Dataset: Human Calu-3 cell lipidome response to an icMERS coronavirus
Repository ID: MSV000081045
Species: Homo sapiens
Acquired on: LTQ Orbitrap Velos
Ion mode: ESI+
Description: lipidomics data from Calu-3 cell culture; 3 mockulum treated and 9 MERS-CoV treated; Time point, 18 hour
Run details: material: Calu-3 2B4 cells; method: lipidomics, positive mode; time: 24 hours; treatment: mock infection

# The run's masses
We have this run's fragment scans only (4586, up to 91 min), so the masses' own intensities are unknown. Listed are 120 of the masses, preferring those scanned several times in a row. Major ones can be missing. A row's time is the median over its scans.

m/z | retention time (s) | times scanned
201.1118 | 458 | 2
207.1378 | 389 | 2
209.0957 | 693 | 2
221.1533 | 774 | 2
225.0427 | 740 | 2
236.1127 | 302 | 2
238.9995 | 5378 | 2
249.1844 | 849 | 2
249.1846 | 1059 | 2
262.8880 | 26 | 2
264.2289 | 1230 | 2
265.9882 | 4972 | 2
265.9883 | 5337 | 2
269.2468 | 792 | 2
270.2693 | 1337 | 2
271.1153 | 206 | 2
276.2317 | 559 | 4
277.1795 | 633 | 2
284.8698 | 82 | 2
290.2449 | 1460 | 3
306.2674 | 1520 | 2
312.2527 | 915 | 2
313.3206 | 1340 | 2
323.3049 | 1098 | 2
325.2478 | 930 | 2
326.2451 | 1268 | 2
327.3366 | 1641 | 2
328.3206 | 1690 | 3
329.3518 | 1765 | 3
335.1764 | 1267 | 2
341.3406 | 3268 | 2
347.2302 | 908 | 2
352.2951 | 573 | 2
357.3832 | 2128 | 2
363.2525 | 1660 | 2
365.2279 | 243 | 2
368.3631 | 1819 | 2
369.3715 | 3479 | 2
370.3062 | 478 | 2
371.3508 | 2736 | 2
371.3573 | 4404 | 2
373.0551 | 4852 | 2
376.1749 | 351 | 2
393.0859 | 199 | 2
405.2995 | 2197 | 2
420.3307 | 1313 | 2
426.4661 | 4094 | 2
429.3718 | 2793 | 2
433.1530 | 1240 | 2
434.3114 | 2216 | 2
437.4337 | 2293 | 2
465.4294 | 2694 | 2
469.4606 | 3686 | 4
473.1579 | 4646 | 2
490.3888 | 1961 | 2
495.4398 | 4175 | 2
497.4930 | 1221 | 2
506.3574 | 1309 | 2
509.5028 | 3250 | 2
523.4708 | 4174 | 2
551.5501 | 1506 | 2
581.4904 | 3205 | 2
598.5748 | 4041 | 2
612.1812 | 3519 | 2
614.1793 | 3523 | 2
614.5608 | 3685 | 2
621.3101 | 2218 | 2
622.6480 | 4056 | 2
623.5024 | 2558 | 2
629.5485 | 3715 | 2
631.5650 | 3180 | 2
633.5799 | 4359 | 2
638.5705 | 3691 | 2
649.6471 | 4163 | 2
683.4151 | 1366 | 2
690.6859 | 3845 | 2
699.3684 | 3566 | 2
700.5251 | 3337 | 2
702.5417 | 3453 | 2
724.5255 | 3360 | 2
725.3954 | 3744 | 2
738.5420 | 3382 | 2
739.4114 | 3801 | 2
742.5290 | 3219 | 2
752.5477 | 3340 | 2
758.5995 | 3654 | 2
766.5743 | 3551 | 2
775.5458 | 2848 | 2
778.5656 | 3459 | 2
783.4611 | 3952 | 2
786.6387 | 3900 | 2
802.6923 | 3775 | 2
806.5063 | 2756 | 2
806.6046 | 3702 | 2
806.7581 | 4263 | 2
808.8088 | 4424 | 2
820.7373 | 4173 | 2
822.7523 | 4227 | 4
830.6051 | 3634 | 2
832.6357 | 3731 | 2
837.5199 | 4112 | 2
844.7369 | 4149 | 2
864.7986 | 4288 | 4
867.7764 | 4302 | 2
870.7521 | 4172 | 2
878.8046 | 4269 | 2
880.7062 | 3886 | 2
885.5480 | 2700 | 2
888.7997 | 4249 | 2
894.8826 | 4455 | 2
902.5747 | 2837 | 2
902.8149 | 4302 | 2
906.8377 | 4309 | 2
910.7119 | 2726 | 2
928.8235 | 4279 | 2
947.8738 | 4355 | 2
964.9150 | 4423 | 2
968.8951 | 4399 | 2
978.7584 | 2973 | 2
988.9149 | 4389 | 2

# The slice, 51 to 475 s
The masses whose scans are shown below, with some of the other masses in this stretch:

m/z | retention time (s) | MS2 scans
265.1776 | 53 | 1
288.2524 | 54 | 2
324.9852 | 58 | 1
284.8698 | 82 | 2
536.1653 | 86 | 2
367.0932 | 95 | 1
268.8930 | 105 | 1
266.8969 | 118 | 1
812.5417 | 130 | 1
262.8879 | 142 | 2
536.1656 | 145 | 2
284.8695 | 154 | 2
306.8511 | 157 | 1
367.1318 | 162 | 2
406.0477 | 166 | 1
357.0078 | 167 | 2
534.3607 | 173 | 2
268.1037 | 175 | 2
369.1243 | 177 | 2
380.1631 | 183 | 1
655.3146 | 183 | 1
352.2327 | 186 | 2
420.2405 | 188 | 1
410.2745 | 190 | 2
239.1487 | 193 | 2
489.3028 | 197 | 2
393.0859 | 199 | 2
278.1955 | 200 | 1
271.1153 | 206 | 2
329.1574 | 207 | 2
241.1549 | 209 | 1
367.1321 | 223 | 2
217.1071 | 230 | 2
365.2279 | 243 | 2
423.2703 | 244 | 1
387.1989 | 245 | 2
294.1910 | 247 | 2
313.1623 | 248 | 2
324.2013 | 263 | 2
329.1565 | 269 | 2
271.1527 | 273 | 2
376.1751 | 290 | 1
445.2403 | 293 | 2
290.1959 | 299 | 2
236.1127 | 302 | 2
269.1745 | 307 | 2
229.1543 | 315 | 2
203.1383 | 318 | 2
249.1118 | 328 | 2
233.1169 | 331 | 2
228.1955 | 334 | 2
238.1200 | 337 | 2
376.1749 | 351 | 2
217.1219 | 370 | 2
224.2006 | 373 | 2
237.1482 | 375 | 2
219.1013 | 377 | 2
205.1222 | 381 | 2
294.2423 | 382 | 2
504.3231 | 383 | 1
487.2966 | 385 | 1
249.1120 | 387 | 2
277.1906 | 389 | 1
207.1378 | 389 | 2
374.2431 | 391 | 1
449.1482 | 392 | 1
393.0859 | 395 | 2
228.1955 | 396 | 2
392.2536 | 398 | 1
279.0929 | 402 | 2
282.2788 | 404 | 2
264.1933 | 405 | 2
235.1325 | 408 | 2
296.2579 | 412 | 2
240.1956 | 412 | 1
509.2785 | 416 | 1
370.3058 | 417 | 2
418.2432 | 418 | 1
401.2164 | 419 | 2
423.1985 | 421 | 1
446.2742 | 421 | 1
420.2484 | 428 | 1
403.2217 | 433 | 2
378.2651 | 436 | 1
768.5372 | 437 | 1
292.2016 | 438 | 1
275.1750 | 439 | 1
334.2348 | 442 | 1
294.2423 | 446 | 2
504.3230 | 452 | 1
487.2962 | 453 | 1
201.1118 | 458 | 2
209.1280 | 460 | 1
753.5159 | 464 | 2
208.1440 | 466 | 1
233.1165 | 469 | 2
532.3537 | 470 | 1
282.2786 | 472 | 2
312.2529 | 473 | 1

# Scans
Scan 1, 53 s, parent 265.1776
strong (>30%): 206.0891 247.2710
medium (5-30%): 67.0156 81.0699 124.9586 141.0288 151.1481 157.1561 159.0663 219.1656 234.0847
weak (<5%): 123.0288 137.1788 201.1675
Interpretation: Small ions: 151.1481 C11H19+, 81.0699 C6H9+.

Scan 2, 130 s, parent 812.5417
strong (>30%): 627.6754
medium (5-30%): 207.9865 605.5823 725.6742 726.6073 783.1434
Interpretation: Best ion formula, uncertain: C44H79NO10P+. Much of the strong signal is not assigned to this ion.

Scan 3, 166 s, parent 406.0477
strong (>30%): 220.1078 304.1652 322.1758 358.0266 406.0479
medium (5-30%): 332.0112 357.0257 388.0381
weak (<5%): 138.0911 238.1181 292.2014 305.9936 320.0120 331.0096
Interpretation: Neutral losses: H2O to 388.0381. Small ions: 138.0911 C8H12NO+.

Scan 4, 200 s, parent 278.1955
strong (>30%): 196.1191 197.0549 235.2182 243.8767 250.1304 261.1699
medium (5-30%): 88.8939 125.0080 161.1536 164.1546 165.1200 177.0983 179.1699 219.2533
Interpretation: Neutral losses: NH3 to 261.1699. Small ions: 161.1536 C9H21O2+.

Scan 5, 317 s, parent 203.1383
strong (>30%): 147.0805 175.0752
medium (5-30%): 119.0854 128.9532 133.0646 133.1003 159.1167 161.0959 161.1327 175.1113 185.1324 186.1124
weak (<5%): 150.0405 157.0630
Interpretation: Neutral losses: NH3 to 186.1124.

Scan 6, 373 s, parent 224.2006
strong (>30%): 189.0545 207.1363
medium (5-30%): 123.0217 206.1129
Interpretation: Composition C14H26NO+; not identified further. This scan alone may not settle the call. Much of the strong signal is not assigned to this ion.

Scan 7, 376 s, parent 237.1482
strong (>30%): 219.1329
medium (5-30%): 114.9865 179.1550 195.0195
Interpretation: Composition C14H21O3+; not identified further. This scan alone may not settle the call. Much of the strong signal is not assigned to this ion.

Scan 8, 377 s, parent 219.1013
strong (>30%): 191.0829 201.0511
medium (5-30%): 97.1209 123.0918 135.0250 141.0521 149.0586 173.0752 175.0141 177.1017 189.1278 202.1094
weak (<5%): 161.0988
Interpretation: Composition C13H15O3+; not identified further. This scan alone may not settle the call. Much of the strong signal is not assigned to this ion.

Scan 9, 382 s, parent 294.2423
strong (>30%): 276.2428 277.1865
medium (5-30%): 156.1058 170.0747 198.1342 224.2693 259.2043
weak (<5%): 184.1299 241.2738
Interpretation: Best ion formula, uncertain: C18H32NO2+. This scan alone may not settle the call. Much of the strong signal is not assigned to this ion.

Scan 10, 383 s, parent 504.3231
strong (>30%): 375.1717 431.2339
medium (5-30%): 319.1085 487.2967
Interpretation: Best ion formula, uncertain: C29H47NO4P+. (p = 0.59).
Chance of each structure for C29H43O4P [M+NH4]+: CC(C)(C)c1cc2c(c(C(C)(C)C)c1)OP(=O)(O)Oc1c(cc(C(C)(C)C)cc1C(C)(C)C)C2, p=0.47; not listed, p=0.53
Assigned peaks: 487.2967 = C29H44O4P+ loss of NH3; 431.2339 = C25H36O4P+ loss of C4H11N; 375.1717 = C21H28O4P+; 319.1085 = C17H20O4P+

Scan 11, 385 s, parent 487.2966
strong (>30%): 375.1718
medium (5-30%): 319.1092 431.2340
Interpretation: Tentatively CC(C)(C)c1cc2c(c(C(C)(C)C)c1)OP(=O)(O)Oc1c(cc(C(C)(C)C)cc1C(C)(C)C)C2 (C29H43O4P, [M+H]+). (p = 0.53). Likely class: Organic phosphoric acids and derivatives.
Chance of each structure for C29H43O4P [M+H]+: CC(C)(C)c1cc2c(c(C(C)(C)C)c1)OP(=O)(O)Oc1c(cc(C(C)(C)C)cc1C(C)(C)C)C2, p=0.53; CC(C)(C)c1ccc2c(C(C)(C)C)c1Cc1c(C(C)(C)C)ccc(c1C(C)(C)C)OP(=O)(O)O2, p=0.04; COP1(=O)Oc2c(cc(C(C)(C)C)cc2C(C)(C)C)-c2cc(C(C)(C)C)cc(C(C)(C)C)c2O1, p=0.04; CC(C)(C)c1cc2c(c(C(C)(C)C)c1)Cc1c(cc(C(C)(C)C)cc1C(C)(C)C)OP(=O)(O)O2, p=0.04; not listed, p=0.35
Assigned peaks: 431.2340 = C25H36O4P+ loss of C4H8; 375.1718 = C21H28O4P+; 319.1092 = C17H20O4P+

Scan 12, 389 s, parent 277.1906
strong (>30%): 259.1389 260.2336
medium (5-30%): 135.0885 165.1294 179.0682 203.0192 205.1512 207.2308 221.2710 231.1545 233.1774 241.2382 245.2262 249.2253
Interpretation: Best ion formula, uncertain: C16H25N2O2+. This scan alone may not settle the call. Much of the strong signal is not assigned to this ion.

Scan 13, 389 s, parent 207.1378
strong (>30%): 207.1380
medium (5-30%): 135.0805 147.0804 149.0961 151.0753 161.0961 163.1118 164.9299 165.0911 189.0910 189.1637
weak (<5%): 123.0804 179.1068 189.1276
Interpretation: Composition C13H19O2+; not identified further. (p = 1.00).
Assigned peaks: 207.1380 = precursor; 189.1276 = C13H17O+ loss of H2O; 179.1068 = C11H15O2+ loss of C2H4; 165.0911 = C10H13O2+ loss of C3H6; 163.1118 = C11H15O+ loss of C2H4O; 161.0961 = C11H13O+ loss of C2H6O; 151.0753 = C9H11O2+ loss of C4H8; 149.0961 = C10H13O+ loss of C3H6O; 147.0804 = C10H11O+ loss of C3H8O; 135.0805 = C9H11O+ loss of C4H8O; 123.0804 = C8H11O+ loss of C5H8O

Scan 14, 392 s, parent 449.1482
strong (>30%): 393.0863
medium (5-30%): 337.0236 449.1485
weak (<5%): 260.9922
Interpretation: Best ion formula, uncertain: C19H31O8P2+. This scan alone may not settle the call. (p = 0.71).
Chance of each structure for C19H30O8P2 [M+H]+: CC(C)(C)c1ccc(OP2(=O)OCC3(COP(=O)(O)OC3)CO2)c(C(C)(C)C)c1, p=0.32; not listed, p=0.68
Assigned peaks: 449.1485 = precursor; 393.0863 = C15H23O8P2+ loss of C4H8; 337.0236 = C11H15O8P2+; 260.9922 = C5H11O8P2+

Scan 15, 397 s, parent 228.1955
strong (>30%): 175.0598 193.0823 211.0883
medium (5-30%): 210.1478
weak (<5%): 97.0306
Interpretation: Best ion formula, uncertain: C13H26NO2+. This scan alone may not settle the call. Much of the strong signal is not assigned to this ion.

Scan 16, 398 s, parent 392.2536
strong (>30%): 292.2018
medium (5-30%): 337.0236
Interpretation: Best ion formula, uncertain: C21H34N3O4+. (p = 0.64).
Assigned peaks: 292.2018 = C16H26N3O2+

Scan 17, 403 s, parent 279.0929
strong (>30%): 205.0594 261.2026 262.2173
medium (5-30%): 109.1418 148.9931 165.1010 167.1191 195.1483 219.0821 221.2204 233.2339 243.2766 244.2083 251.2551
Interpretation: Composition C18H16OP+; not identified further. This scan alone may not settle the call. Much of the strong signal is not assigned to this ion.

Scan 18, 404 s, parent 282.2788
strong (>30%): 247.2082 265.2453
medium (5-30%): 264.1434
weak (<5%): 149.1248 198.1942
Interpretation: Best ion formula, uncertain: C18H36NO+. Much of the strong signal is not assigned to this ion.

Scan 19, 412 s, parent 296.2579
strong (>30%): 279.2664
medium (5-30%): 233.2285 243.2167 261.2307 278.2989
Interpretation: Composition C18H34NO2+; not identified further. This scan alone may not settle the call. Much of the strong signal is not assigned to this ion.

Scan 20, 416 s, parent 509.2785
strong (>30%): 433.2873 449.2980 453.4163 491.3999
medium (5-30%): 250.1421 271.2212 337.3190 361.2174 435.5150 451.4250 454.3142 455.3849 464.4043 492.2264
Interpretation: Best ion formula, uncertain: C29H43NaO4P+. Another ion of the same compound would help confirm this. Much of the strong signal is not assigned to this ion.

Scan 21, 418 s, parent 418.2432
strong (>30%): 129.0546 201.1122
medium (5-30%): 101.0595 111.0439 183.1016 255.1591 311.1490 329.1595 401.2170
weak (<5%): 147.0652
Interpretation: Formula C20H32O8, ion [M+NH4]+. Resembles (AA-BD)2 cylic (O=C1CCCCC(=O)OCCCCOC(=O)CCCCC(=O)OCCCCO1) but not peak for peak; possibly an isomer.
Assigned peaks: 401.2170 = C20H33O8+ loss of NH3; 255.1591 = C14H23O4+; 201.1122 = C10H17O4+; 183.1016 = C10H15O3+; 147.0652 = C6H11O4+; 129.0546 = C6H9O3+; 111.0439 = C6H7O2+; 101.0595 = C5H9O2+

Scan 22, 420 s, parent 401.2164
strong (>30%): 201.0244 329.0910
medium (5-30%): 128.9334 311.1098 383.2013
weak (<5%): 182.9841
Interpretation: Elutes with scan 21, and the two masses fit one molecule, C20H32O8, as [M+NH4]+ there and [M+H]+ here. The ion is then C20H33O8+.

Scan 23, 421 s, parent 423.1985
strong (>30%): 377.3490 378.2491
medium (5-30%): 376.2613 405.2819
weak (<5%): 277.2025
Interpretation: Appears at about the same time as scan 21, and together they fit one molecule, C20H32O8, as [M+NH4]+ there and [M+Na]+ here. That would make the ion C20H32NaO8+.

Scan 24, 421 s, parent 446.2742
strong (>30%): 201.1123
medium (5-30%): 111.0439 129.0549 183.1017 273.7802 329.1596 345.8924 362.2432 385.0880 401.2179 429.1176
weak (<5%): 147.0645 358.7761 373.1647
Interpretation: Best ion formula, uncertain: C22H40NO8+. (p = 0.72).
Assigned peaks: 401.2179 = C20H33O8+ loss of C2H7N; 329.1596 = C16H25O7+; 201.1123 = C10H17O4+; 183.1017 = C10H15O3+; 147.0645 = C6H11O4+; 129.0549 = C6H9O3+; 111.0439 = C6H7O2+

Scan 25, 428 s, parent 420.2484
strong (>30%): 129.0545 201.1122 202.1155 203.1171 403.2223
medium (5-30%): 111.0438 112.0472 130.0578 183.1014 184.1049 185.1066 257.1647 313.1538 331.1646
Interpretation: Neutral losses: NH3 to 403.2223. Small ions: 129.0545 C6H9O3+, 111.0438 C6H7O2+.

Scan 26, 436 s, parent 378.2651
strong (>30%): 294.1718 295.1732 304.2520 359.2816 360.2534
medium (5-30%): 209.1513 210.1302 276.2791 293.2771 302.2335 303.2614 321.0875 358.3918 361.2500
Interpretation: Best ion formula, uncertain: C23H32N5+. Another ion of the same compound would help confirm this.

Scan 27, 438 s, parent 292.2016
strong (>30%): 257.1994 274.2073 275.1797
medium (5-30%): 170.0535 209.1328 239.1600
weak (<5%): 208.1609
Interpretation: Best ion formula, uncertain: C16H26N3O2+. This scan alone may not settle the call. Much of the strong signal is not assigned to this ion.

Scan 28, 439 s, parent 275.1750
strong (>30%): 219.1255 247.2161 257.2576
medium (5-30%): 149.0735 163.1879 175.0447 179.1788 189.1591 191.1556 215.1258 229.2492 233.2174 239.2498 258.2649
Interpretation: Best ion formula, uncertain: C16H23N2O2+. This scan alone may not settle the call. Much of the strong signal is not assigned to this ion.

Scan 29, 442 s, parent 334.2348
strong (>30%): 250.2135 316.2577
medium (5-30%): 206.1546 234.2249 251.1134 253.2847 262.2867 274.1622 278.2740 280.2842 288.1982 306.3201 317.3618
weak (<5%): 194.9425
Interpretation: Composition C18H33NNaO3+; not identified further. Another ion of the same compound would help confirm this. Much of the strong signal is not assigned to this ion.

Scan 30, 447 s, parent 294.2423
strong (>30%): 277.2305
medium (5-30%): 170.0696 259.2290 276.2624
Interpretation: Best ion formula, uncertain: C18H32NO2+. This scan alone may not settle the call. Much of the strong signal is not assigned to this ion.

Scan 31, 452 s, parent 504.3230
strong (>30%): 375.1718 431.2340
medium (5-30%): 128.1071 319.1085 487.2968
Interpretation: Best ion formula, uncertain: C29H47NO4P+. (p = 0.59).
Chance of each structure for C29H43O4P [M+NH4]+: CC(C)(C)c1cc2c(c(C(C)(C)C)c1)OP(=O)(O)Oc1c(cc(C(C)(C)C)cc1C(C)(C)C)C2, p=0.47; not listed, p=0.53
Assigned peaks: 487.2968 = C29H44O4P+ loss of NH3; 431.2340 = C25H36O4P+ loss of C4H11N; 375.1718 = C21H28O4P+; 319.1085 = C17H20O4P+

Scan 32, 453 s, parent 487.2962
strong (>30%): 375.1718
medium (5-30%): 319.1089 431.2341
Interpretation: Tentatively CC(C)(C)c1cc2c(c(C(C)(C)C)c1)OP(=O)(O)Oc1c(cc(C(C)(C)C)cc1C(C)(C)C)C2 (C29H43O4P, [M+H]+). (p = 0.54). Likely class: Organic phosphoric acids and derivatives.
Chance of each structure for C29H43O4P [M+H]+: CC(C)(C)c1cc2c(c(C(C)(C)C)c1)OP(=O)(O)Oc1c(cc(C(C)(C)C)cc1C(C)(C)C)C2, p=0.54; CC(C)(C)c1ccc2c(C(C)(C)C)c1Cc1c(C(C)(C)C)ccc(c1C(C)(C)C)OP(=O)(O)O2, p=0.04; COP1(=O)Oc2c(cc(C(C)(C)C)cc2C(C)(C)C)-c2cc(C(C)(C)C)cc(C(C)(C)C)c2O1, p=0.04; CC(C)(C)c1cc2c(c(C(C)(C)C)c1)Cc1c(cc(C(C)(C)C)cc1C(C)(C)C)OP(=O)(O)O2, p=0.04; not listed, p=0.34
Assigned peaks: 431.2341 = C25H36O4P+ loss of C4H8; 375.1718 = C21H28O4P+; 319.1089 = C17H20O4P+

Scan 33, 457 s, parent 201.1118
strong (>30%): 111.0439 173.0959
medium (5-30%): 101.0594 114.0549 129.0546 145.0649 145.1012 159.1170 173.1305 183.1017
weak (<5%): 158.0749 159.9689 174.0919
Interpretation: Small ions: 129.0546 C6H9O3+, 111.0439 C6H7O2+, 101.0594 C5H9O2+.

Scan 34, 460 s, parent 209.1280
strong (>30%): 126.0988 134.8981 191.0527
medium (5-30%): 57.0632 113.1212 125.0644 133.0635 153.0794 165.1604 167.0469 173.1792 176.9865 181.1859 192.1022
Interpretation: Best ion formula, uncertain: C11H17N2O2+. This scan alone may not settle the call. Much of the strong signal is not assigned to this ion.

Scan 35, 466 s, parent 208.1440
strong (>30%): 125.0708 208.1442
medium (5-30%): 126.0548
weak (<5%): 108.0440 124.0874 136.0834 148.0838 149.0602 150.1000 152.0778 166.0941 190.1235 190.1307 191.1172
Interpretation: Best ion formula, uncertain: C11H18N3O+. (p = 0.77).
Assigned peaks: 208.1442 = precursor; 191.1172 = C11H15N2O+ loss of NH3; 125.0708 = C6H9N2O+ loss of C5H9N; 124.0874 = C6H10N3+ loss of C5H8O; 108.0440 = C6H6NO+

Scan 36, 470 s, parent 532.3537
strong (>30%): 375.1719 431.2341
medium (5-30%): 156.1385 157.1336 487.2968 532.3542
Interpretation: Neutral losses: C2H7N to 487.2968. Small ions: 157.1336 C8H17N2O+, 156.1385 C9H18NO+.

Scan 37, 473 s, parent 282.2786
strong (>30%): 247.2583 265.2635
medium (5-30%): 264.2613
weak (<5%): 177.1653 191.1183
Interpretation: Best ion formula, uncertain: C18H36NO+. Much of the strong signal is not assigned to this ion.

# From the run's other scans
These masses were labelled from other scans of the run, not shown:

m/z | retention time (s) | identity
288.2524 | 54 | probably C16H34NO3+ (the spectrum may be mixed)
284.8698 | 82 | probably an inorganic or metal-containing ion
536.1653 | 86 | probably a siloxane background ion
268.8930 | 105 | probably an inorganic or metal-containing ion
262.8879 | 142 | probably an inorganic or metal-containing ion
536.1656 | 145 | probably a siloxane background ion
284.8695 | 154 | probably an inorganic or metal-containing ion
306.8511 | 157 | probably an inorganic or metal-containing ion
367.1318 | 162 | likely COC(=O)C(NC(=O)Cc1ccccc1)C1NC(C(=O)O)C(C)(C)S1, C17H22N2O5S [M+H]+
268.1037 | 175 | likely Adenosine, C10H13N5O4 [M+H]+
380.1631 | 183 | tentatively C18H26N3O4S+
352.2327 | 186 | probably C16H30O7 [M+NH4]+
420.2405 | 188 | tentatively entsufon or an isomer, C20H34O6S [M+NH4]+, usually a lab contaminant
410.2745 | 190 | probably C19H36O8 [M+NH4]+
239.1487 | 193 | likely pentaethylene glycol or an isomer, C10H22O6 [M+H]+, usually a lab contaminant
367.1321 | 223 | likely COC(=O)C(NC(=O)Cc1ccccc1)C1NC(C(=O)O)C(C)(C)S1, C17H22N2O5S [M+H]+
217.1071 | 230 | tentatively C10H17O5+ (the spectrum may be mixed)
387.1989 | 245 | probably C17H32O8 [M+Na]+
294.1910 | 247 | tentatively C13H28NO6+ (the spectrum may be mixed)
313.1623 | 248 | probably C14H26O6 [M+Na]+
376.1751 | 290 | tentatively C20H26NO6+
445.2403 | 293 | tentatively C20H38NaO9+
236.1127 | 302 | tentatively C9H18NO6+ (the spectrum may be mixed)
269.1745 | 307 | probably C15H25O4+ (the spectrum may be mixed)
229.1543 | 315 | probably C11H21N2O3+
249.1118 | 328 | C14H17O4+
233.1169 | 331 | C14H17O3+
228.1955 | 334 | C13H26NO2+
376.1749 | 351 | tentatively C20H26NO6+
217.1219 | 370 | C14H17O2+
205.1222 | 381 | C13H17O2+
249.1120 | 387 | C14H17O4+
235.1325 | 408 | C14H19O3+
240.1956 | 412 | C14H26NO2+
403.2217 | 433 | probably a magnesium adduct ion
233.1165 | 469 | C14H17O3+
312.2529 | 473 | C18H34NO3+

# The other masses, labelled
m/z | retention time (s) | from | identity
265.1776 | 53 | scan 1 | no label
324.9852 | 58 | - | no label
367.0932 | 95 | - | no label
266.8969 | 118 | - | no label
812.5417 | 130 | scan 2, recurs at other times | tentatively C44H79NO10P+ (the spectrum may be mixed) (perhaps background, or a peak's tail)
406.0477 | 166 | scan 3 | no label
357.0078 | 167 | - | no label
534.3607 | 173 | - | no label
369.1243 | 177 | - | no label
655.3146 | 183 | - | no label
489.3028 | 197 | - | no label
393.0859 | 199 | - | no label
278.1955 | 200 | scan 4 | no label
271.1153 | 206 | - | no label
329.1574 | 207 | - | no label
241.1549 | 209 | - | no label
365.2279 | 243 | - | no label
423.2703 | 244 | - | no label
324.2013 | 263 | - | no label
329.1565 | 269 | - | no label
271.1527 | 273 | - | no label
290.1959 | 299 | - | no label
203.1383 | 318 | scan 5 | no label
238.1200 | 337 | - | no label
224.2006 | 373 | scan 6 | probably C14H26NO+ (the spectrum may be mixed)
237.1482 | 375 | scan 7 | probably C14H21O3+ (the spectrum may be mixed)
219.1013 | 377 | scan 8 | probably C13H15O3+ (the spectrum may be mixed)
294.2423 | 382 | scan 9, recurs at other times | tentatively C18H32NO2+ (the spectrum may be mixed) (perhaps background, or a peak's tail)
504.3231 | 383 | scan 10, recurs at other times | tentatively C29H47NO4P+ (perhaps background, or a peak's tail)
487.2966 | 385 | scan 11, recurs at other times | tentatively CC(C)(C)c1cc2c(c(C(C)(C)C)c1)OP(=O)(O)Oc1c(cc(C(C)(C)C)cc1C(C)(C)C)C2, C29H43O4P [M+H]+, usually a lab contaminant (perhaps background, or a peak's tail)
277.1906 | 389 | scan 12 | tentatively C16H25N2O2+ (the spectrum may be mixed)
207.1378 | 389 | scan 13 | C13H19O2+
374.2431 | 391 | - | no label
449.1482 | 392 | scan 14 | tentatively C19H31O8P2+
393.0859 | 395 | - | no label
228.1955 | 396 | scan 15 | tentatively C13H26NO2+ (the spectrum may be mixed)
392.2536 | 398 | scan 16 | tentatively C21H34N3O4+
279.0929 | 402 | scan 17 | probably C18H16OP+ (the spectrum may be mixed)
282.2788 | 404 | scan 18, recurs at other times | tentatively C18H36NO+ (the spectrum may be mixed) (perhaps background, or a peak's tail)
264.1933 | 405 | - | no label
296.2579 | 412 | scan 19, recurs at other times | probably C18H34NO2+ (the spectrum may be mixed) (perhaps background, or a peak's tail)
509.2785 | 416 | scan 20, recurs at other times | tentatively C29H43NaO4P+ (the spectrum may be mixed) (perhaps background, or a peak's tail)
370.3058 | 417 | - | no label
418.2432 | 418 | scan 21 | tentatively (AA-BD)2 cylic or an isomer, C20H32O8 [M+NH4]+, usually a lab contaminant
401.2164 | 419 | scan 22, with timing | probably [M+H]+ of the molecule that gives 418.2432 (tentatively (AA-BD)2 cylic or an isomer), usually a lab contaminant
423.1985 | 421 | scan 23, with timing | probably [M+Na]+ of the molecule that gives 418.2432 (tentatively (AA-BD)2 cylic or an isomer), usually a lab contaminant
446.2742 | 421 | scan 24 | tentatively C22H40NO8+
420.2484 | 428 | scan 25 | no label
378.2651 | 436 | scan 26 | tentatively C23H32N5+
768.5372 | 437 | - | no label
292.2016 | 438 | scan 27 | tentatively C16H26N3O2+ (the spectrum may be mixed)
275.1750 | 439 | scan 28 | tentatively C16H23N2O2+ (the spectrum may be mixed)
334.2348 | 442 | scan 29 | probably C18H33NNaO3+ (the spectrum may be mixed)
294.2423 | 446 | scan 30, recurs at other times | tentatively C18H32NO2+ (the spectrum may be mixed) (perhaps background, or a peak's tail)
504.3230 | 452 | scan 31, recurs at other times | tentatively C29H47NO4P+ (perhaps background, or a peak's tail)
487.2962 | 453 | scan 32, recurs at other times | tentatively CC(C)(C)c1cc2c(c(C(C)(C)C)c1)OP(=O)(O)Oc1c(cc(C(C)(C)C)cc1C(C)(C)C)C2, C29H43O4P [M+H]+, usually a lab contaminant (perhaps background, or a peak's tail)
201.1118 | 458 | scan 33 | no label
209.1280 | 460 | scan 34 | tentatively C11H17N2O2+ (the spectrum may be mixed)
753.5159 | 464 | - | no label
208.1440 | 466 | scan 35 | tentatively C11H18N3O+
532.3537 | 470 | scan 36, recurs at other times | no label (perhaps background, or a peak's tail)
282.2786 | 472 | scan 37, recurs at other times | tentatively C18H36NO+ (the spectrum may be mixed) (perhaps background, or a peak's tail)

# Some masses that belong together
- At 418 s, 3 masses probably come from one molecule, tentatively (AA-BD)2 cylic or an isomer (C20H32O8), usually a lab contaminant: 418.2432 [M+NH4]+, 401.2164 [M+H]+ and 423.1985 [M+Na]+.